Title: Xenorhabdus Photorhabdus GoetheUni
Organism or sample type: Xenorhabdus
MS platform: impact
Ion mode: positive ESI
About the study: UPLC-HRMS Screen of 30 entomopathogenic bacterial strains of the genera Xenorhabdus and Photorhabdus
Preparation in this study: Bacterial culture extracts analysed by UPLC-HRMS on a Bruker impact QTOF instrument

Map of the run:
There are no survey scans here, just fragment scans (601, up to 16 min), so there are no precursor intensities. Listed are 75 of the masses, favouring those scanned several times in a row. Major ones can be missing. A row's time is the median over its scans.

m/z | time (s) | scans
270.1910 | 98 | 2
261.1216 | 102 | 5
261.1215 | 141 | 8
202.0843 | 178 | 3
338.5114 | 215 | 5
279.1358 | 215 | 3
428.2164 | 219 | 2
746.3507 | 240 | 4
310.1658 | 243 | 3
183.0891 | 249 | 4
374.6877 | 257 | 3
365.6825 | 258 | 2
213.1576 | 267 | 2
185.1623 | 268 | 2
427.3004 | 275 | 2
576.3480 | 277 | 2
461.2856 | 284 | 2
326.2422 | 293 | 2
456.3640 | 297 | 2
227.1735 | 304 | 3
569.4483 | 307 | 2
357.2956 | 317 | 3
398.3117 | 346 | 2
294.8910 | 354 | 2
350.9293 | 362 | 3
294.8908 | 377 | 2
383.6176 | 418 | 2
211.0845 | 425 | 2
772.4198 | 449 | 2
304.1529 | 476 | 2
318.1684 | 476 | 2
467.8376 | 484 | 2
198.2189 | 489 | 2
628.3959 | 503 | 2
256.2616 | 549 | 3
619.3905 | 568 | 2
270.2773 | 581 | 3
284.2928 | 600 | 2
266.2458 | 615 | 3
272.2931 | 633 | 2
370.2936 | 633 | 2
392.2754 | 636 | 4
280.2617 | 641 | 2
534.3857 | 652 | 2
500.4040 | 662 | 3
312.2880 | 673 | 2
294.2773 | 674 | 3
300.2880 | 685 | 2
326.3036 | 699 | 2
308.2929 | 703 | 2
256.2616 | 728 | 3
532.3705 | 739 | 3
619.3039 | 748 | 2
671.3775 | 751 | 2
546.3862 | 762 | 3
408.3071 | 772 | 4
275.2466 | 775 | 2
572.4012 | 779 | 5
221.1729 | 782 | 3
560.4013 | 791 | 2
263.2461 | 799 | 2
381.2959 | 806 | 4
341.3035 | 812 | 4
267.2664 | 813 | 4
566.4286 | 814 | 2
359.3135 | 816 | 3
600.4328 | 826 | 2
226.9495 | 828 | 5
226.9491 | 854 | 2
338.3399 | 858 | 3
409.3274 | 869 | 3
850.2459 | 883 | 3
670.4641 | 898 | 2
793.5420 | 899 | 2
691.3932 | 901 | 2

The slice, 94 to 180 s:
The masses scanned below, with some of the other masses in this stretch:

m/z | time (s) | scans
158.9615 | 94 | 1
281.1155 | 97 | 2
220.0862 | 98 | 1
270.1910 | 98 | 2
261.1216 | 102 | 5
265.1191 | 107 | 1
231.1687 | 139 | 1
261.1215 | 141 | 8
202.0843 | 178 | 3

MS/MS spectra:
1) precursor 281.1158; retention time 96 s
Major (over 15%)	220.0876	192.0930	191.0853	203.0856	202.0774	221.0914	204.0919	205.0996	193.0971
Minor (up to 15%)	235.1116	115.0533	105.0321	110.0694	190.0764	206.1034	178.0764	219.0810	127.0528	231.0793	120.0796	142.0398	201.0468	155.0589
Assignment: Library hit: xenofuranone; C18H16O3; [M+H]+; c1ccc(C2=C(OC)C(=O)OC2Cc2ccccc2)cc1. Compound class: Dihydrofurans.
Peak assignments: 235.1116 C17H15O+ loss of CH2O2; 231.0793 C17H11O+; 205.0996 C16H13+ loss of C2H4O3; 203.0856 C16H11+ loss of C2H6O3; 191.0853 C15H11+ loss of C3H6O3; 127.0528 C10H7+; 115.0533 C9H7+; 105.0321 C7H5O+

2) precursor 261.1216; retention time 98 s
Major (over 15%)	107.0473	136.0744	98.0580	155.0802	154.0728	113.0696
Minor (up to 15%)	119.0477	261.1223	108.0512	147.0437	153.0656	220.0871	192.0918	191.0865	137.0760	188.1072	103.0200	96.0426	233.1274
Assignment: Tentative: cyclo(tyrosyl-prolyl) (C14H16N2O3, [M+H]+), O=C1C(Cc2ccc(O)cc2)N=C(O)C2CCCN12, or a close isomer. Compound class: Carboxylic acids and derivatives.
Peak assignments: 261.1223 precursor; 233.1274 C13H17N2O2+ loss of CO; 188.1072 C12H14NO+ loss of C2H3NO2; 155.0802 C7H11N2O2+; 153.0656 C7H9N2O2+; 147.0437 C9H7O2+; 136.0744 C8H10NO+; 119.0477 C8H7O+; 113.0696 C5H9N2O+; 107.0473 C7H7O+; 98.0580 C5H8NO+

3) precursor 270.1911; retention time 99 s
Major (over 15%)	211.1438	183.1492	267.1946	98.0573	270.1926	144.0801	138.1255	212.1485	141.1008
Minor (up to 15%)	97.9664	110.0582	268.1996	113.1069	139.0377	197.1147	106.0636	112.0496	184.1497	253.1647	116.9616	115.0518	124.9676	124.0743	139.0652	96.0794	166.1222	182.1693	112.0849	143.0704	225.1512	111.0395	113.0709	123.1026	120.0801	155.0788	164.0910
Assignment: Likely formula C12H23N5O2 ([M+H]+, ion C12H24N5O2+). Confidence 0.95. Likely class: Carboxylic acids and derivatives.
Ranked candidates for C12H23N5O2 [M+H]+: cyclo(L-Leu-Arg), CC(C)CC1NC(=O)C(CCCNC(=N)N)NC1=O, p=49%; CCC(C)C1NC(=O)C(CCCNC(=N)N)NC1=O (in silico), p=7%; not listed, p=44%
Peak assignments: 270.1926 precursor; 253.1647 C12H21N4O2+ loss of NH3; 211.1438 C11H19N2O2+ loss of CH5N3; 183.1492 C10H19N2O+ loss of C2H5N3O; 166.1222 C10H16NO+; 144.0801 C10H10N+; 141.1008 C7H13N2O+; 138.1255 C9H16N+; 124.0743 C7H10NO+; 120.0801 C8H10N+; 115.0518 C9H7+; 113.1069 C6H13N2+; 113.0709 C5H9N2O+; 112.0849 C5H10N3+; 112.0496 C4H6N3O+; 110.0582 C6H8NO+; 106.0636 C7H8N+; 96.0794 C6H10N+

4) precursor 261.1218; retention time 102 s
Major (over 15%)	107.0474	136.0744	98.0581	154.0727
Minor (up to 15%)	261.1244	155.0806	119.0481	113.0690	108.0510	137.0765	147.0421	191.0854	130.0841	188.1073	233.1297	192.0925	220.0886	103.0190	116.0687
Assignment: C14H16N2O3, [M+H]+: cyclo(tyrosyl-prolyl) or an isomer (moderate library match). O=C1C(Cc2ccc(O)cc2)N=C(O)C2CCCN12. Compound class: Organic acids and derivatives / Carboxylic acids and derivatives.
Peak assignments: 188.1073 C12H14NO+ loss of C2H3NO2; 155.0806 C7H11N2O2+; 147.0421 C9H7O2+; 136.0744 C8H10NO+; 119.0481 C8H7O+; 113.0690 C5H9N2O+; 107.0474 C7H7O+; 98.0581 C5H8NO+

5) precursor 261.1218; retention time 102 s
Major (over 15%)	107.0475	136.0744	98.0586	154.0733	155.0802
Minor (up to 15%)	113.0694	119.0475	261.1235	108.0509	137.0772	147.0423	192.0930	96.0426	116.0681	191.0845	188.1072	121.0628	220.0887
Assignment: Neutral formula C14H16N2O3 ([M+H]+); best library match cyclo(tyrosyl-prolyl), SMILES O=C1C(Cc2ccc(O)cc2)N=C(O)C2CCCN12. Compound class: Organic acids and derivatives > Carboxylic acids and derivatives.
Peak assignments: 261.1235 precursor; 188.1072 C12H14NO+ loss of C2H3NO2; 155.0802 C7H11N2O2+; 147.0423 C9H7O2+; 136.0744 C8H10NO+ tyrosine immonium; 121.0628 C8H9O+; 119.0475 C8H7O+; 113.0694 C5H9N2O+; 107.0475 C7H7O+ hydroxybenzyl; 98.0586 C5H8NO+; 96.0426 C5H6NO+

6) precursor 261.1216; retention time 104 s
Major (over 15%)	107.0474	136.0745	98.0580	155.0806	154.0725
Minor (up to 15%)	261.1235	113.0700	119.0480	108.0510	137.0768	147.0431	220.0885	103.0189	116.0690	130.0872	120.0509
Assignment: Tentative: cyclo(tyrosyl-prolyl) (C14H16N2O3, [M+H]+), O=C1C(Cc2ccc(O)cc2)N=C(O)C2CCCN12, or a close isomer. Belongs to Carboxylic acids and derivatives.
Peak assignments: 261.1235 precursor; 155.0806 C7H11N2O2+; 147.0431 C9H7O2+; 136.0745 C8H10NO+; 119.0480 C8H7O+; 113.0700 C5H9N2O+; 107.0474 C7H7O+; 98.0580 C5H8NO+

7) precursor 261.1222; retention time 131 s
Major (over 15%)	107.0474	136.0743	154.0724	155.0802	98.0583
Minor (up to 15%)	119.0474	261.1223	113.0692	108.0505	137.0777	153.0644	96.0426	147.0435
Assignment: [M+H]+, C14H16N2O3, O=C1C(Cc2ccc(O)cc2)N=C(O)C2CCCN12, cyclo(tyrosyl-prolyl) [level 2]. Compound class: Carboxylic acids and derivatives.
Peak assignments: 261.1223 precursor; 155.0802 C7H11N2O2+; 153.0644 C7H9N2O2+; 147.0435 C9H7O2+; 136.0743 C8H10NO+ tyrosine immonium; 119.0474 C8H7O+; 113.0692 C5H9N2O+; 107.0474 C7H7O+ hydroxybenzyl; 98.0583 C5H8NO+; 96.0426 C5H6NO+

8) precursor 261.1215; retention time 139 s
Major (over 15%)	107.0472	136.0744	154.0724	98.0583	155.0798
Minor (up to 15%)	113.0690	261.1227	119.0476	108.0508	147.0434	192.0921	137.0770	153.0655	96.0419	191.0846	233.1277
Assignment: Putatively cyclo(tyrosyl-prolyl) (C14H16N2O3, [M+H]+): O=C1C(Cc2ccc(O)cc2)N=C(O)C2CCCN12. Compound class: Organic acids and derivatives / Carboxylic acids and derivatives.
Peak assignments: 261.1227 precursor; 233.1277 C13H17N2O2+ loss of CO; 155.0798 C7H11N2O2+; 153.0655 C7H9N2O2+; 147.0434 C9H7O2+; 136.0744 C8H10NO+ tyrosine immonium; 119.0476 C8H7O+; 113.0690 C5H9N2O+; 107.0472 C7H7O+ hydroxybenzyl; 98.0583 C5H8NO+

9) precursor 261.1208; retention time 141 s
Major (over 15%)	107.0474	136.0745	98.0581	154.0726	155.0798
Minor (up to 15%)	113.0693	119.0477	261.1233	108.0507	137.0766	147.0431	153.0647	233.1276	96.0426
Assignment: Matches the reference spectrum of cyclo(tyrosyl-prolyl). Formula C14H16N2O3, ion [M+H]+, structure O=C1C(Cc2ccc(O)cc2)N=C(O)C2CCCN12. No standard was run, so an isomer is possible. Compound class: Carboxylic acids and derivatives.
Peak assignments: 261.1233 precursor; 233.1276 C13H17N2O2+ loss of CO; 155.0798 C7H11N2O2+; 153.0647 C7H9N2O2+; 147.0431 C9H7O2+; 136.0745 C8H10NO+ tyrosine immonium; 119.0477 C8H7O+; 113.0693 C5H9N2O+; 107.0474 C7H7O+ hydroxybenzyl; 98.0581 C5H8NO+

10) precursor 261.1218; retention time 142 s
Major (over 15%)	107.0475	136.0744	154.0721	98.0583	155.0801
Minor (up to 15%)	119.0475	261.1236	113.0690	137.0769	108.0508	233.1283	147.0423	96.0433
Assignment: [M+H]+, C14H16N2O3, O=C1C(Cc2ccc(O)cc2)N=C(O)C2CCCN12, cyclo(tyrosyl-prolyl) [level 2] Stereochemistry is not determined. Class: Organic acids and derivatives > Carboxylic acids and derivatives.
Peak assignments: 261.1236 precursor; 233.1283 C13H17N2O2+ loss of CO; 155.0801 C7H11N2O2+; 147.0423 C9H7O2+; 136.0744 C8H10NO+ tyrosine immonium; 119.0475 C8H7O+; 113.0690 C5H9N2O+; 107.0475 C7H7O+ hydroxybenzyl; 98.0583 C5H8NO+

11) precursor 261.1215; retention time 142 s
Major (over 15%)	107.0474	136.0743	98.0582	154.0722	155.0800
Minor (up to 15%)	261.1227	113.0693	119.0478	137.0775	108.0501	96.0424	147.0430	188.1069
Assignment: Level 2: cyclo(tyrosyl-prolyl) | C14H16N2O3 | [M+H]+ | O=C1C(Cc2ccc(O)cc2)N=C(O)C2CCCN12 No standard was run, so an isomer is possible. Compound class: Organic acids and derivatives / Carboxylic acids and derivatives.
Peak assignments: 261.1227 precursor; 188.1069 C12H14NO+ loss of C2H3NO2; 155.0800 C7H11N2O2+; 147.0430 C9H7O2+; 136.0743 C8H10NO+ tyrosine immonium; 119.0478 C8H7O+; 113.0693 C5H9N2O+; 107.0474 C7H7O+ hydroxybenzyl; 98.0582 C5H8NO+; 96.0424 C5H6NO+

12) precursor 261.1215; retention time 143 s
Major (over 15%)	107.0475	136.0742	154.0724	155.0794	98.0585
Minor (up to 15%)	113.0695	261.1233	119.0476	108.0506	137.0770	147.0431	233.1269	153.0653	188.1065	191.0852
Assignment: cyclo(tyrosyl-prolyl), C14H16N2O3, [M+H]+, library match (level 2). SMILES O=C1C(Cc2ccc(O)cc2)N=C(O)C2CCCN12 Stereochemistry is not determined. Belongs to Carboxylic acids and derivatives.
Peak assignments: 261.1233 precursor; 233.1269 C13H17N2O2+ loss of CO; 188.1065 C12H14NO+ loss of C2H3NO2; 155.0794 C7H11N2O2+; 153.0653 C7H9N2O2+; 147.0431 C9H7O2+; 136.0742 C8H10NO+ tyrosine immonium; 119.0476 C8H7O+; 113.0695 C5H9N2O+; 107.0475 C7H7O+ hydroxybenzyl; 98.0585 C5H8NO+

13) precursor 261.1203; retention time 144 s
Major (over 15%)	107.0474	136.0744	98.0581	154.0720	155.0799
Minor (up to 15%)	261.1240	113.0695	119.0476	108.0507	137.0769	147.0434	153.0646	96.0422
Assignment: [M+H]+ of C14H16N2O3: cyclo(tyrosyl-prolyl), O=C1NC(Cc2ccc(O)cc2)C(=O)N2CCCC12, or an isomer much like it. Confidence 0.91. Likely class: Carboxylic acids and derivatives.
Peak assignments: 155.0799 C7H11N2O2+; 147.0434 C9H7O2+; 136.0744 C8H10NO+; 119.0476 C8H7O+; 113.0695 C5H9N2O+; 107.0474 C7H7O+; 98.0581 C5H8NO+

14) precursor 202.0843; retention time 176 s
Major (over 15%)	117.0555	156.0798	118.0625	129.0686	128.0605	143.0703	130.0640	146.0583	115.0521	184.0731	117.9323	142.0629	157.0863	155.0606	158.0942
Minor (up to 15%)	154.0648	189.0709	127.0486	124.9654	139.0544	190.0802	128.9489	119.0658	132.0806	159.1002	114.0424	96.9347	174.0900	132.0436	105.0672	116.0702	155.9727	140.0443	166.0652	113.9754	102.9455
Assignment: Likely formula C12H11NO2 ([M+H]+, ion C12H12NO2+). Confidence 0.78.
Peak assignments: 174.0900 C11H12NO+ loss of CO; 166.0652 C12H8N+ loss of 2 H2O; 158.0942 C11H12N+ loss of CO2; 156.0798 C11H10N+ loss of CH2O2; 154.0648 C11H8N+ loss of CH4O2; 146.0583 C9H8NO+ loss of C3H4O; 142.0629 C10H8N+ loss of C2H4O2; 139.0544 C11H7+ loss of CH5NO2; 132.0806 C9H10N+ loss of C3H2O2; 132.0436 C8H6NO+ loss of C4H6O; 130.0640 C9H8N+ loss of C3H4O2; 129.0686 C10H9+ loss of C2H3NO2; 118.0625 C8H8N+ loss of C4H4O2; 115.0521 C9H7+ loss of C3H5NO2; 105.0672 C8H9+ loss of C4H3NO2

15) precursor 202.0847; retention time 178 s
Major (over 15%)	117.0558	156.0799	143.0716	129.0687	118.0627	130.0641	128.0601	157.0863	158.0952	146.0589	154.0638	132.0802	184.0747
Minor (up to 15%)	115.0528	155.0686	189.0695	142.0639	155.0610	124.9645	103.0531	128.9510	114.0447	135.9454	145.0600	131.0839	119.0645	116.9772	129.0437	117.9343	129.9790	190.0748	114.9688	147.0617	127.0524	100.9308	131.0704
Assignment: The ion is C12H12NO2+. Confidence 0.91.
Peak assignments: 184.0747 C12H10NO+ loss of H2O; 158.0952 C11H12N+ loss of CO2; 156.0799 C11H10N+ loss of CH2O2; 154.0638 C11H8N+ loss of CH4O2; 146.0589 C9H8NO+ loss of C3H4O; 142.0639 C10H8N+ loss of C2H4O2; 132.0802 C9H10N+ loss of C3H2O2; 131.0839 C10H11+ loss of C2HNO2; 130.0641 C9H8N+ loss of C3H4O2; 129.0687 C10H9+ loss of C2H3NO2; 127.0524 C10H7+ loss of C2H5NO2; 118.0627 C8H8N+ loss of C4H4O2; 115.0528 C9H7+ loss of C3H5NO2; 103.0531 C8H7+ loss of C4H5NO2

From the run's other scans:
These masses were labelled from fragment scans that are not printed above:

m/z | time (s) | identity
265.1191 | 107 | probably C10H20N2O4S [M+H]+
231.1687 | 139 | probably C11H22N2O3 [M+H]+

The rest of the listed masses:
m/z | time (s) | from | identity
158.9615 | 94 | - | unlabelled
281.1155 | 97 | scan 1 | putatively xenofuranone, C18H16O3 [M+H]+
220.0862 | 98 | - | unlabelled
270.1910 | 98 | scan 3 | probably C12H23N5O2 [M+H]+
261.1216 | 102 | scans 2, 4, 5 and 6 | putatively cyclo(tyrosyl-prolyl), C14H16N2O3 [M+H]+
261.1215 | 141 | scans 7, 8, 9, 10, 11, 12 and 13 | putatively cyclo(tyrosyl-prolyl), C14H16N2O3 [M+H]+
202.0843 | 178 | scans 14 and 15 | probably C12H11NO2 [M+H]+